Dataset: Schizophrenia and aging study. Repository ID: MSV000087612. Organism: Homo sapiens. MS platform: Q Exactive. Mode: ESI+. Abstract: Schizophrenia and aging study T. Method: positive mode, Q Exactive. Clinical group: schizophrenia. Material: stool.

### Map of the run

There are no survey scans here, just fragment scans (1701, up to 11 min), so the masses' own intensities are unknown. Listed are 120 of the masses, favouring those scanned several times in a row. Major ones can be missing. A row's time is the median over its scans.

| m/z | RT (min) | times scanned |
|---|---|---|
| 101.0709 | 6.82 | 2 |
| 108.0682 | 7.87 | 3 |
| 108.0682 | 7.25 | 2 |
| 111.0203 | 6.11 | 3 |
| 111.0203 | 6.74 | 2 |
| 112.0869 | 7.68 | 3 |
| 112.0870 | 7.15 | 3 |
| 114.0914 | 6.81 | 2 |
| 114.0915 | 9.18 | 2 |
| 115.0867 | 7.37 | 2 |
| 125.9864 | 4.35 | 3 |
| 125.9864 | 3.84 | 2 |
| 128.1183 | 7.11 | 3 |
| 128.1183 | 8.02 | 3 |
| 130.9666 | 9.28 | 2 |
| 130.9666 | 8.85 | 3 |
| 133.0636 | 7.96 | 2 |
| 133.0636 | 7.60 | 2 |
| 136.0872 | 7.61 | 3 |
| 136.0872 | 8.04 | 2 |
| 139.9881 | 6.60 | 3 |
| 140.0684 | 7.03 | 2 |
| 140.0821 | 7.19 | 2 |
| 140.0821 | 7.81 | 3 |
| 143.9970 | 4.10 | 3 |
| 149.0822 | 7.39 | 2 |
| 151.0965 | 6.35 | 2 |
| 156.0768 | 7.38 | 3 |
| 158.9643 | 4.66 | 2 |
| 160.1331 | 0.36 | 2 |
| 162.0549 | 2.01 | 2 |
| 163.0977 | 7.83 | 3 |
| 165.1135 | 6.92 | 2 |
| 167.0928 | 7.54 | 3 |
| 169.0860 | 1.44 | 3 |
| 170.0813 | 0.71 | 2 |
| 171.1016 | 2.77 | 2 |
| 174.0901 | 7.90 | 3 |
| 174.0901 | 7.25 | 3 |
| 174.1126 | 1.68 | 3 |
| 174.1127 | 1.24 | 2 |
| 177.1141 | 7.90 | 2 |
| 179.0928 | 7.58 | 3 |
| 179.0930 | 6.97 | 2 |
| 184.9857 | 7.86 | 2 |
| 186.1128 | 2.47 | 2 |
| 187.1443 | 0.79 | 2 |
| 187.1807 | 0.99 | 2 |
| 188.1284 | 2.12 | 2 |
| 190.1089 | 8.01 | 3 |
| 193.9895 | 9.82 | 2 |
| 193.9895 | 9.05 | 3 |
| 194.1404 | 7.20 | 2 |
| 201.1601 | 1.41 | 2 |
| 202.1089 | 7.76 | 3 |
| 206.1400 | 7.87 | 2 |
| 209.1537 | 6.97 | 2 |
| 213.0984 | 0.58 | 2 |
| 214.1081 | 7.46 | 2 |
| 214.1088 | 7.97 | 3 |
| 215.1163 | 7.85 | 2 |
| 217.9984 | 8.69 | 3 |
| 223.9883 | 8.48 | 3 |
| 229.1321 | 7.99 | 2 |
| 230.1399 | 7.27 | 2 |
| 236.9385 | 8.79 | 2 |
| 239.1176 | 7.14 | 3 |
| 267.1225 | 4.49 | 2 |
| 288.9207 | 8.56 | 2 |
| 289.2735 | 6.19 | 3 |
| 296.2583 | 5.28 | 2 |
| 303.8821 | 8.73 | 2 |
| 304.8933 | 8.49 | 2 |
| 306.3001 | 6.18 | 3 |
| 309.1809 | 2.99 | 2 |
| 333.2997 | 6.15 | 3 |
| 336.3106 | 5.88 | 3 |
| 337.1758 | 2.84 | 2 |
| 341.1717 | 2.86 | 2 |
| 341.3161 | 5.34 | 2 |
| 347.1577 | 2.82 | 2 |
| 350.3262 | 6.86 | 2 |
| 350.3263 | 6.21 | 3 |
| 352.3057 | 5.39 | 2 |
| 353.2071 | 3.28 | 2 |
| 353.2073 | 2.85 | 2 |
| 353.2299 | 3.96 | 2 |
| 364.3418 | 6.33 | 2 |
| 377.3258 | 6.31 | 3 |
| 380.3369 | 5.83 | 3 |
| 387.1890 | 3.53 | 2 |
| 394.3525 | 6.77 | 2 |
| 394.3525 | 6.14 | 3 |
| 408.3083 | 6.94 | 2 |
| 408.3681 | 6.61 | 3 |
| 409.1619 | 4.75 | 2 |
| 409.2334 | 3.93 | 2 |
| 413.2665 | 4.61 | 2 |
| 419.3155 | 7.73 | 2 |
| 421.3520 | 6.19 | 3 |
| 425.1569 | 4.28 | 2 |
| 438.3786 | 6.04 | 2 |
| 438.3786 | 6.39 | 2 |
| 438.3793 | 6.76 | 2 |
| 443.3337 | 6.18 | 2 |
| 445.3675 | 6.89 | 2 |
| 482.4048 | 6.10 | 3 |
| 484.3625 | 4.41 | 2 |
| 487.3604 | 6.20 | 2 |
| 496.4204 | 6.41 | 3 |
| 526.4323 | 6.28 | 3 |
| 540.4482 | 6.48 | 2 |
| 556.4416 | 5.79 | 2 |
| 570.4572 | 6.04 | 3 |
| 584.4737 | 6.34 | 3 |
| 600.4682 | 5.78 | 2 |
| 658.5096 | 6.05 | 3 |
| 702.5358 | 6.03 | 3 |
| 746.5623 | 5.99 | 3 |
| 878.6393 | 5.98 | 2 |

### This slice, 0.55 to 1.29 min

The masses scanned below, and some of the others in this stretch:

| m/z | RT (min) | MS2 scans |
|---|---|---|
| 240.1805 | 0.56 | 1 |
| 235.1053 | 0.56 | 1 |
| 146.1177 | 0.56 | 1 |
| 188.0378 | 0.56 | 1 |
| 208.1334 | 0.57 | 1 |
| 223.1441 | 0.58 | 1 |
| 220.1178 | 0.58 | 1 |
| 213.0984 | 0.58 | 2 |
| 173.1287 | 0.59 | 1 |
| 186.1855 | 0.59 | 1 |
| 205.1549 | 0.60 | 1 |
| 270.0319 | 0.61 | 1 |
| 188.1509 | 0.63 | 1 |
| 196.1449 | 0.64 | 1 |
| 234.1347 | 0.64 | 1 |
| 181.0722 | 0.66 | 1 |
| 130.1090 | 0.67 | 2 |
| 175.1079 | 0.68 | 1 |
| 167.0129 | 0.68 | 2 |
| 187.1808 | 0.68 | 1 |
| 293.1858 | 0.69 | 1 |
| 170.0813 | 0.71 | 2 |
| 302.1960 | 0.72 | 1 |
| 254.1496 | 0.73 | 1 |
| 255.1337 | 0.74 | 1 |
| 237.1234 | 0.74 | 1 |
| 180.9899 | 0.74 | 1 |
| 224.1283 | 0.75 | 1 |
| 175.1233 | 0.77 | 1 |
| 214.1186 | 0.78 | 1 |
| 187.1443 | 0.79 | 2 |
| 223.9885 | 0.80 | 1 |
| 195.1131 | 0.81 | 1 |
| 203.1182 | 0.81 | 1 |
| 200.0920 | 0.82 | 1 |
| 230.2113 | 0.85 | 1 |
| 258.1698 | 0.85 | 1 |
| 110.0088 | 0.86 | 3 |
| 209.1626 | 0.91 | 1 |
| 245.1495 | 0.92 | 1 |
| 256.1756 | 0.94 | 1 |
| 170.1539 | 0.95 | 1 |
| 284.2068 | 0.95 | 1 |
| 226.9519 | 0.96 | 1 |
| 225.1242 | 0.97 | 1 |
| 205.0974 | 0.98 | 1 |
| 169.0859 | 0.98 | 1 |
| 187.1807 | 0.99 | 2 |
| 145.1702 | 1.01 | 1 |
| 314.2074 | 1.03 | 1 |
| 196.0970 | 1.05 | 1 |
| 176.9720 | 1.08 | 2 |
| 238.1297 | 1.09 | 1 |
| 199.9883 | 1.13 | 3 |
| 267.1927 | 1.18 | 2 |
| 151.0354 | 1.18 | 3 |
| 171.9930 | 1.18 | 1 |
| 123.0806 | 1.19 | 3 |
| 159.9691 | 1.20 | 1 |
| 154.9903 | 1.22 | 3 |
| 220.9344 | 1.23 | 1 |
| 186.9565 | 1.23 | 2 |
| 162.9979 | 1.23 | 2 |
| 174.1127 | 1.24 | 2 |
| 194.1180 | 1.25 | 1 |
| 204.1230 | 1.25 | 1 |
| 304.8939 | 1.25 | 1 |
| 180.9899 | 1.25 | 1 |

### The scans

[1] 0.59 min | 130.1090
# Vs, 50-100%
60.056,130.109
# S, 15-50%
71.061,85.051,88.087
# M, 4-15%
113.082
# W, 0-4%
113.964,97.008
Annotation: Composition C4H12N5+; not identified further. Likely class: Organonitrogen compounds.
Peak assignments: 71.061: C3H7N2+ loss of CH5N3; 88.087: C3H10N3+ loss of CH2N2; 113.082: C4H9N4+ loss of NH3; 130.109: precursor

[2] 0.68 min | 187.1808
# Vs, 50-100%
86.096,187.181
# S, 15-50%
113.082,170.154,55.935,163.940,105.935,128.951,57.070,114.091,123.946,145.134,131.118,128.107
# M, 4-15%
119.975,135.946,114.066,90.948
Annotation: Composition C10H23N2O+; not identified further. This scan alone may not settle the call.

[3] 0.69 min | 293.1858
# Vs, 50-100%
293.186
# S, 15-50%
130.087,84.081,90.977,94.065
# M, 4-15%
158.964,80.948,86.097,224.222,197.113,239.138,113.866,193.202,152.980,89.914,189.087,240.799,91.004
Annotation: Likely formula C16H24N2O3 ([M+H]+, ion C16H25N2O3+).

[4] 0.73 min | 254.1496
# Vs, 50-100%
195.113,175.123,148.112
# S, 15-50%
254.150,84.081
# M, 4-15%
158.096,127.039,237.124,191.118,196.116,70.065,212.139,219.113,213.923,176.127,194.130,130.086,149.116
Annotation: Ion formula probably C12H20N3O3+.
Peak assignments: 70.065: C4H8N+ loss of C8H12N2O3; 84.081: C5H10N+ loss of C7H10N2O3; 127.039: C6H7O3+ loss of C6H13N3; 130.086: C6H12NO2+ loss of C6H8N2O; 148.112: C10H14N+ loss of C2H6N2O3; 158.096: C11H12N+; 175.123: C11H15N2+ loss of CH5NO3; 191.118: C11H15N2O+ loss of CH5NO2; 194.130: C10H16N3O+ loss of C2H4O2; 195.113: C10H15N2O2+ loss of C2H5NO; 212.139: C10H18N3O2+ loss of C2H2O; 219.113: C12H15N2O2+ loss of H2O + NH3; 237.124: C12H17N2O3+ loss of NH3; 254.150: precursor

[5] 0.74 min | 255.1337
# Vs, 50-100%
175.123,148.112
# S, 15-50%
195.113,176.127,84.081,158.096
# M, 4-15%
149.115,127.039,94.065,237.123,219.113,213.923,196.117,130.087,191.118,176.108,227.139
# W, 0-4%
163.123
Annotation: Tentatively pyrraline, NC(CCCCn1c(C=O)ccc1CO)C(=O)O (C12H18N2O4, [M+H]+). Likely class: Carboxylic acids and derivatives.
Candidates for C12H18N2O4 [M+H]+, with the chance of each: 0.67 pyrraline, NC(CCCCn1c(C=O)ccc1CO)C(=O)O; 0.04 NC(CCCCc1cc(CO)[nH]c1C=O)C(=O)O; 0.29 not listed
Peak assignments: 84.081: C5H10N+ loss of C7H9NO4; 94.065: C6H8N+ loss of C6H11NO4; 127.039: C6H7O3+ loss of C6H12N2O; 130.087: C6H12NO2+ loss of C6H7NO2; 148.112: C10H14N+ loss of C2H5NO4; 158.096: C11H12N+; 175.123: C11H15N2+ loss of CH4O4; 176.108: C11H14NO+ loss of CH5NO3; 191.118: C11H15N2O+ loss of CH2O2 + H2O; 195.113: C10H15N2O2+ loss of C2H4O2; 219.113: C12H15N2O2+ loss of 2 H2O; 227.139: C11H19N2O3+ loss of CO; 237.123: C12H17N2O3+ loss of H2O

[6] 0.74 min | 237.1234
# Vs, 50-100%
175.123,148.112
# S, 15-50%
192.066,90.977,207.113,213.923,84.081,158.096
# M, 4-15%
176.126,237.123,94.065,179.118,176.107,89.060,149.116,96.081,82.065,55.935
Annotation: Appears at about the same time as scan 5, and the two masses fit one molecule, C12H18N2O4, as [M+H]+ there and [M+H-H2O]+ here. That would make the ion C12H17N2O3+.
Candidates for C12H18N2O4 [M+H-H2O]+, with the chance of each: 0.15 pyrraline, NC(CCCCn1c(C=O)ccc1CO)C(=O)O; 0.85 not listed
Peak assignments: 82.065: C5H8N+ loss of C7H9NO3; 84.081: C5H10N+ loss of C7H7NO3; 94.065: C6H8N+ loss of C6H9NO3; 96.081: C6H10N+ loss of C6H7NO3; 148.112: C10H14N+ loss of C2H3NO3; 158.096: C11H12N+ loss of CH5NO3; 175.123: C11H15N2+ loss of CH2O3; 176.107: C11H14NO+ loss of CH3NO2; 179.118: C10H15N2O+ loss of C2H2O2; 192.066: C10H10NO3+ loss of C2H7N; 207.113: C11H15N2O2+ loss of CH2O; 237.123: precursor

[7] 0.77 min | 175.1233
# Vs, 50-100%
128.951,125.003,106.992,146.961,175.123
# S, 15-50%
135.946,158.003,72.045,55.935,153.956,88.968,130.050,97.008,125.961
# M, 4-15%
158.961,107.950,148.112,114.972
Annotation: Ion formula probably C11H15N2+. Possibly formed in the source. Much of the strong signal is not assigned to this ion.

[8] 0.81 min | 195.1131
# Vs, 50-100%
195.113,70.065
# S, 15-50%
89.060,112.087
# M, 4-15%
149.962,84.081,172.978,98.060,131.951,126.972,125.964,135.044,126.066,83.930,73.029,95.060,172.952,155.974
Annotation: Likely formula C10H14N2O2 ([M+H]+, ion C10H15N2O2+). Likely class: Carboxylic acids and derivatives.
Candidates for C10H14N2O2 [M+H]+, with the chance of each: 0.50 O=C1C2CCCN2C(=O)C2CCCN12; 0.04 C=CCC1NC(=O)C2CCCN2C1=O; 0.03 O=C1NC2(CCC2)C(=O)N2CCCC12; 0.43 not listed
Peak assignments: 70.065: C4H8N+ loss of C6H7NO2; 73.029: C3H5O2+ loss of C7H10N2; 84.081: C5H10N+ loss of C5H5NO2; 95.060: C5H7N2+ loss of C5H8O2; 98.060: C5H8NO+ loss of C5H7NO; 135.044: C8H7O2+ loss of C2H8N2; 195.113: precursor

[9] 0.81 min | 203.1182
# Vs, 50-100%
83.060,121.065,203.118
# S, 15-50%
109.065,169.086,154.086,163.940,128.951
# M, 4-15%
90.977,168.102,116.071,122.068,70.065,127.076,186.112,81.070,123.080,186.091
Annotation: Ion formula probably C12H15N2O+. This spectrum alone may not be enough to confirm it.
Candidates for C12H15N2O [M]+, with the chance of each: 0.14 4-[2-(3-methylimidazol-3-ium-1-yl)ethyl]phenol, C[n+]1ccn(CCc2ccc(O)cc2)c1; 0.86 not listed
Peak assignments: 70.065: C4H8N+ loss of C8H7NO; 81.070: C6H9+ loss of C6H6N2O; 83.060: C4H7N2+ loss of C8H8O; 109.065: C7H9O+ loss of C5H6N2; 121.065: C8H9O+ loss of C4H6N2; 123.080: C8H11O+ loss of C4H4N2; 186.091: C12H12NO+ loss of NH3; 203.118: precursor

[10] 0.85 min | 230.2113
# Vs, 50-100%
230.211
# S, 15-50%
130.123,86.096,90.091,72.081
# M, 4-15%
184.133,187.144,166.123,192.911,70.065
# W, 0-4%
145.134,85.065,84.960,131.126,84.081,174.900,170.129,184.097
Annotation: Likely formula C13H27NO2 ([M+H]+, ion C13H28NO2+).
Candidates for C13H27NO2 [M+H]+, with the chance of each: 0.06 1-(2-hydroxybutyl)-2,2,6,6-tetramethylpiperidin-4-ol, CCC(O)CN1C(C)(C)CC(O)CC1(C)C; 0.04 CC(C)(O)CN1C(C)(C)CC(O)CC1(C)C; 0.90 not listed
Peak assignments: 70.065: C4H8N+ loss of C9H20O2; 72.081: C4H10N+ loss of C9H18O2; 84.081: C5H10N+ loss of C8H18O2; 85.065: C5H9O+ loss of C8H19NO; 86.096: C5H12N+ loss of C8H16O2; 90.091: C4H12NO+ loss of C9H16O; 130.123: C7H16NO+ loss of C6H12O; 230.211: precursor

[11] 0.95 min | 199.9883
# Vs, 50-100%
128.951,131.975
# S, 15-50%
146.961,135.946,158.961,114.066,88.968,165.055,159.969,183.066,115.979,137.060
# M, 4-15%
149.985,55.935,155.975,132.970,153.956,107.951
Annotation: Likely inorganic or metal-containing ion.

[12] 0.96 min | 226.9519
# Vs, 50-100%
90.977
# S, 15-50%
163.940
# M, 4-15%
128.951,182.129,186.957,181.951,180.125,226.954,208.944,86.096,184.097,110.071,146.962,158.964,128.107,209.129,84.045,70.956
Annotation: Likely salt cluster ion.

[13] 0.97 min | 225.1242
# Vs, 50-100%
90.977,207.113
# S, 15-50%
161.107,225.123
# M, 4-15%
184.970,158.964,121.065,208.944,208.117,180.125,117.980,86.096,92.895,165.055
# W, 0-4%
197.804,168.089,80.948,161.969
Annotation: Composition C11H17N2O3+; not identified further. This scan alone may not settle the call. Much of the strong signal is not assigned to this ion.

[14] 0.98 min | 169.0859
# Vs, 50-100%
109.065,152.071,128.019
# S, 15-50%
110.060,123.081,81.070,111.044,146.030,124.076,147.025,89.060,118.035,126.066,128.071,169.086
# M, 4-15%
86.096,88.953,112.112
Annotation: Losses from the precursor: CH2O2 to 123.081, C2H4O2 to 109.065. Low-mass fragments fit 128.071 C6H10NO2+, 126.066 C5H8N3O+, 124.076 C7H10NO+, 123.081 C8H11O+, 111.044 C6H7O2+, 110.060 C6H8NO+, 109.065 C7H9O+, 89.060 C4H9O2+, 81.070 C6H9+. Commonly read as 89.060 (polyethylene glycol unit), though other structures fit.

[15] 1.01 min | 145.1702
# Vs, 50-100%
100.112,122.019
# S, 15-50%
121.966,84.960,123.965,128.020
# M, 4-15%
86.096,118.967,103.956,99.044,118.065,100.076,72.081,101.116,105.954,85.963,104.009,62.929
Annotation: Likely formula C8H20N2 ([M+H]+, ion C8H21N2+). Much of the strong signal is not assigned to this ion.

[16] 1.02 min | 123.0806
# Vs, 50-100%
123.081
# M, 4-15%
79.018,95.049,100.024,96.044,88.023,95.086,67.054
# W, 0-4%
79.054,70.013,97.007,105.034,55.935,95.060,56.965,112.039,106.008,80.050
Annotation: Likely formula C8H10O ([M+H]+, ion C8H11O+).

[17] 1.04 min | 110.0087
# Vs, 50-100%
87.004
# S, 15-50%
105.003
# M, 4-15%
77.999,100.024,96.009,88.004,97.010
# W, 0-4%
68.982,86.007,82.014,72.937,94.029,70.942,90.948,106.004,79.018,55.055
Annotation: Reads as magnesium adduct ion (MgC3H4NO2+).

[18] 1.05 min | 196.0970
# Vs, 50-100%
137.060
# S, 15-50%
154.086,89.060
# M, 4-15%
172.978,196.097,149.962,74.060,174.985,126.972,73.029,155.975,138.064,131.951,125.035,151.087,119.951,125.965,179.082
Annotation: [M+H]+ of C10H13NO3, probably N-Acetyldopamine, CC(=O)NCCc1ccc(O)c(O)c1. This scan alone may not settle the call.
Candidates for C10H13NO3 [M+H]+, with the chance of each: 0.71 N-Acetyldopamine, CC(=O)NCCc1ccc(O)c(O)c1; 0.29 not listed
Peak assignments: 73.029: C3H5O2+ loss of C7H9NO; 74.060: C3H8NO+ loss of C7H6O2; 89.060: C4H9O2+ loss of C6H5NO; 137.060: C8H9O2+ from *CCc1ccc(O)c(O)c1; 154.086: C8H12NO2+ loss of C2H2O; 196.097: precursor

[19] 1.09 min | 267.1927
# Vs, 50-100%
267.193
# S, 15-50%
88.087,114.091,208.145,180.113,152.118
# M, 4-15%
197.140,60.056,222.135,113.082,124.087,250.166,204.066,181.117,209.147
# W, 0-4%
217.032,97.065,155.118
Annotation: Likely formula C12H22N6O ([M+H]+, ion C12H23N6O+).
Peak assignments: 88.087: C3H10N3+ loss of C9H13N3O; 97.065: C6H9O+ loss of C6H14N6; 113.082: C4H9N4+ loss of C8H14N2O; 114.091: C6H12NO+ loss of C6H11N5; 124.087: C6H10N3+ loss of C6H13N3O; 152.118: C8H14N3+ loss of C4H9N3O; 155.118: C8H15N2O+ loss of C4H8N4; 180.113: C9H14N3O+ loss of C3H9N3; 197.140: C9H17N4O+ loss of C3H6N2; 208.145: C11H18N3O+ loss of CH5N3; 222.135: C10H16N5O+ loss of C2H7N; 250.166: C12H20N5O+ loss of NH3; 267.193: precursor

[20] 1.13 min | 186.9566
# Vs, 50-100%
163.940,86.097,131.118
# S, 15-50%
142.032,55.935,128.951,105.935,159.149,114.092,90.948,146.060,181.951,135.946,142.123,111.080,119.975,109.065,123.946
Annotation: Reads as iron adduct ion (FeC4H5NO4+).

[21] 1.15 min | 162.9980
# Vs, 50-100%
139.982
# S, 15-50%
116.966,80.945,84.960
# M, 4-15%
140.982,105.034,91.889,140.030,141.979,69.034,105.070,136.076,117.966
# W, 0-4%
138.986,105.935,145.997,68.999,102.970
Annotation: Likely inorganic or metal-containing ion.

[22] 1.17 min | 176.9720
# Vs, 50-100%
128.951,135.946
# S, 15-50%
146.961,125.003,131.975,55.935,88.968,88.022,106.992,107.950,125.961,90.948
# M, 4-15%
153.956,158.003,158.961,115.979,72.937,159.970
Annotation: Likely inorganic or metal-containing ion.

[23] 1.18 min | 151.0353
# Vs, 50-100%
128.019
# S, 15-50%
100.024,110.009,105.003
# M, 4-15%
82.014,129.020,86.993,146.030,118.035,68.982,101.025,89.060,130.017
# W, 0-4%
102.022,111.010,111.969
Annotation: Reads as magnesium adduct ion (MgC5H7N2O2+).

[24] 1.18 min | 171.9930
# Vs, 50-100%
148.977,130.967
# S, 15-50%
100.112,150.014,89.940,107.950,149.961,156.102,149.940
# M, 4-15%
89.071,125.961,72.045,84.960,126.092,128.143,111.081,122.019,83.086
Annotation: Likely inorganic or metal-containing ion. This scan alone may not settle the call.

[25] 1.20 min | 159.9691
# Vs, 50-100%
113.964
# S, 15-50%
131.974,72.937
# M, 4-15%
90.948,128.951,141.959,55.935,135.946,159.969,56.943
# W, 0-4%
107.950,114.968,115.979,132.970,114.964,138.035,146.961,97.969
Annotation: Likely inorganic or metal-containing ion.

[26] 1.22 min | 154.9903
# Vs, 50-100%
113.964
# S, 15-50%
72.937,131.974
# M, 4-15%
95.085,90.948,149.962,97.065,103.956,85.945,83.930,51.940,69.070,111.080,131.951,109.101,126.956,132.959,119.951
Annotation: Likely inorganic or metal-containing ion.

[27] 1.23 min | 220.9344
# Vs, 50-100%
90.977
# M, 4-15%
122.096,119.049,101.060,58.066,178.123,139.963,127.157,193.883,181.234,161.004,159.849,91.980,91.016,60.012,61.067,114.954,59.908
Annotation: Likely inorganic or metal-containing ion. This scan alone may not settle the call.

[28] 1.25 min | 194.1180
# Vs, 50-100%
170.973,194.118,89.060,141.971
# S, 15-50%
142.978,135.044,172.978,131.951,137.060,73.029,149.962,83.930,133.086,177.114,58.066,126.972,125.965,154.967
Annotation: Ion formula probably C11H16NO2+. This scan alone may not settle the call. Much of the strong signal is not assigned to this ion.

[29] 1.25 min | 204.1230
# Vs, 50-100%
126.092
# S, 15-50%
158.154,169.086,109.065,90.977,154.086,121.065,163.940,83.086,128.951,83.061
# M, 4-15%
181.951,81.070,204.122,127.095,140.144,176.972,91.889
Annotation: Composition C9H18NO4+; not identified further. This scan alone may not settle the call.
Peak assignments: 81.070: C6H9+ loss of C3H9NO4; 83.086: C6H11+ loss of C3H7NO4; 109.065: C7H9O+; 121.065: C8H9O+; 126.092: C7H12NO+ loss of C2H6O3; 154.086: C8H12NO2+; 169.086: C9H13O3+ loss of H2O + NH3; 204.122: precursor

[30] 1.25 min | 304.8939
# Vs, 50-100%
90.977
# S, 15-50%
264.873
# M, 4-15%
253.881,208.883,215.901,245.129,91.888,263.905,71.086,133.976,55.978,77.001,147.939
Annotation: Likely inorganic or metal-containing ion.

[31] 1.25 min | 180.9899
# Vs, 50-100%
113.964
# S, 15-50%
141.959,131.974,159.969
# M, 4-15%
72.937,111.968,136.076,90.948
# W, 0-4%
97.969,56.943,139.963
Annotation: Likely inorganic or metal-containing ion.

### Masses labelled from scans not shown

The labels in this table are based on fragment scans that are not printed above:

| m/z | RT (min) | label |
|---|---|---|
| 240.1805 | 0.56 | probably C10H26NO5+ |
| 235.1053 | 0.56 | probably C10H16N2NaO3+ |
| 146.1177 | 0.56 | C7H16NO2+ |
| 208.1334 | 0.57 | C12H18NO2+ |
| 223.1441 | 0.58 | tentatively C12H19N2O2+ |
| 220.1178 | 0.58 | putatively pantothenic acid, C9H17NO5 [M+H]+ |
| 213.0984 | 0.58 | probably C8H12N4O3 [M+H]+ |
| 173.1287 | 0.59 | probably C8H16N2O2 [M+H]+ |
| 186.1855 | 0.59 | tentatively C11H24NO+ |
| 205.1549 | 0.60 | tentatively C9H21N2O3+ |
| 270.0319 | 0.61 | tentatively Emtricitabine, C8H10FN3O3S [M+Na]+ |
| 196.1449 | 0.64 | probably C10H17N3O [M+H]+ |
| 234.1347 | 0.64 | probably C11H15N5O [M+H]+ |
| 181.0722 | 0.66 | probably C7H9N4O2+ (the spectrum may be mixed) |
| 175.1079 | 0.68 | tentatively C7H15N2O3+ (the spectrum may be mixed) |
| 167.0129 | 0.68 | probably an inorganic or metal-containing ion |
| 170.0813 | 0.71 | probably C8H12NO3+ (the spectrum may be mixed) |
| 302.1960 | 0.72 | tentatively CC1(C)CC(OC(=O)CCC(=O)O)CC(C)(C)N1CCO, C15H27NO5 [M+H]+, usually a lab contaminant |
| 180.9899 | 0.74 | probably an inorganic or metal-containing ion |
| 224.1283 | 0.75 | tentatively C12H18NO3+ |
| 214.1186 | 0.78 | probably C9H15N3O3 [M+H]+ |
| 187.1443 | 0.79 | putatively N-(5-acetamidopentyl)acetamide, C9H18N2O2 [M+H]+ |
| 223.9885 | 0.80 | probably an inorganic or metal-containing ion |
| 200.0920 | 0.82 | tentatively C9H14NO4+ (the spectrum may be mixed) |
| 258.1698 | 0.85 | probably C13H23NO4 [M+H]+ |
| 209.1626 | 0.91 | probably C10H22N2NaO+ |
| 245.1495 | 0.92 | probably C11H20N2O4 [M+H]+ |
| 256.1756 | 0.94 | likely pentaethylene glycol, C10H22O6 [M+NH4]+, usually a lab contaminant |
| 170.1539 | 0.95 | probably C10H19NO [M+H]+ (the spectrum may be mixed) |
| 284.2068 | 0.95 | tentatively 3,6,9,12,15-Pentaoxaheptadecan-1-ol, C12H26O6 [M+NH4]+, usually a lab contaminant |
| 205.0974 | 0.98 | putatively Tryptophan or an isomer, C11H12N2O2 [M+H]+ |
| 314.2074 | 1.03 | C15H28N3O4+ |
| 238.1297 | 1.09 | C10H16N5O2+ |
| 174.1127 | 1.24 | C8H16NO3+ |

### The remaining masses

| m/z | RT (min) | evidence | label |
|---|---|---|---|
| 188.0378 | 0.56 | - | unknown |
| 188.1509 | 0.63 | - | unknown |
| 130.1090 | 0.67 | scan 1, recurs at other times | C4H12N5+ (perhaps background, or a peak's tail) |
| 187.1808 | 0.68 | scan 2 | probably C10H23N2O+ |
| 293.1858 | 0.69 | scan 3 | probably C16H24N2O3 [M+H]+ |
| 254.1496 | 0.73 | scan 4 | tentatively C12H20N3O3+ |
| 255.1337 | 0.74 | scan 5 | tentatively pyrraline, C12H18N2O4 [M+H]+ |
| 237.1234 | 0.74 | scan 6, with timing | probably [M+H-H2O]+ of the molecule that gives 255.1337 (tentatively pyrraline) |
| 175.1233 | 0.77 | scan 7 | tentatively C11H15N2+ (the spectrum may be mixed) |
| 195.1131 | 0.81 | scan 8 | probably C10H14N2O2 [M+H]+ |
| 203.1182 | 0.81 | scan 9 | tentatively C12H15N2O+ |
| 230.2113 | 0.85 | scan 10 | probably C13H27NO2 [M+H]+ |
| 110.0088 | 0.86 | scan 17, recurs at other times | probably a magnesium adduct ion (perhaps background, or a peak's tail) |
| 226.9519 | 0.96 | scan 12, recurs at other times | probably a salt cluster ion (perhaps background, or a peak's tail) |
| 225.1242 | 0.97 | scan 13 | probably C11H17N2O3+ (the spectrum may be mixed) |
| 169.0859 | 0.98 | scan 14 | unknown |
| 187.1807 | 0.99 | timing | probably [M+NH4]+ of the molecule that gives 170.1539 (C10H19NO) |
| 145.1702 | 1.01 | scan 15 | probably C8H20N2 [M+H]+ (the spectrum may be mixed) |
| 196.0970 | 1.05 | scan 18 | likely N-Acetyldopamine, C10H13NO3 [M+H]+ |
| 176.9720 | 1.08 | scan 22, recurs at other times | probably an inorganic or metal-containing ion (perhaps background, or a peak's tail) |
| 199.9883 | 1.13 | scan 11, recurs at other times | probably an inorganic or metal-containing ion (perhaps background, or a peak's tail) |
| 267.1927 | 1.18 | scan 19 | probably C12H22N6O [M+H]+ |
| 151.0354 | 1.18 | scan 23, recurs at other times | probably a magnesium adduct ion (perhaps background, or a peak's tail) |
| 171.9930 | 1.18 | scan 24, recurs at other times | probably an inorganic or metal-containing ion (perhaps background, or a peak's tail) |
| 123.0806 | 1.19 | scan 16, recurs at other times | probably C8H10O [M+H]+ (perhaps background, or a peak's tail) |
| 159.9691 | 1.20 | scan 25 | probably an inorganic or metal-containing ion |
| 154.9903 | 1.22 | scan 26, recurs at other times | probably an inorganic or metal-containing ion (perhaps background, or a peak's tail) |
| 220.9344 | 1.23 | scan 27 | probably an inorganic or metal-containing ion |
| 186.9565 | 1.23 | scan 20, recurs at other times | probably an iron adduct ion (perhaps background, or a peak's tail) |
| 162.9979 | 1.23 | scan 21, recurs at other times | probably an inorganic or metal-containing ion (perhaps background, or a peak's tail) |
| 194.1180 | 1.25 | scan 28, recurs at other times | tentatively C11H16NO2+ (the spectrum may be mixed) (perhaps background, or a peak's tail) |
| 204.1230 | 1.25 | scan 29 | probably C9H18NO4+ |
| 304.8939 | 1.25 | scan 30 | probably an inorganic or metal-containing ion |
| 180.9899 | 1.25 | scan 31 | probably an inorganic or metal-containing ion |

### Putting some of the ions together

- At 0.74 min, 2 masses probably come from one molecule, tentatively pyrraline (C12H18N2O4): 255.1337 [M+H]+ and 237.1234 [M+H-H2O]+.
- At 0.95 min, 2 masses probably come from one molecule, C10H19NO: 170.1539 [M+H]+ and 187.1807 [M+NH4]+.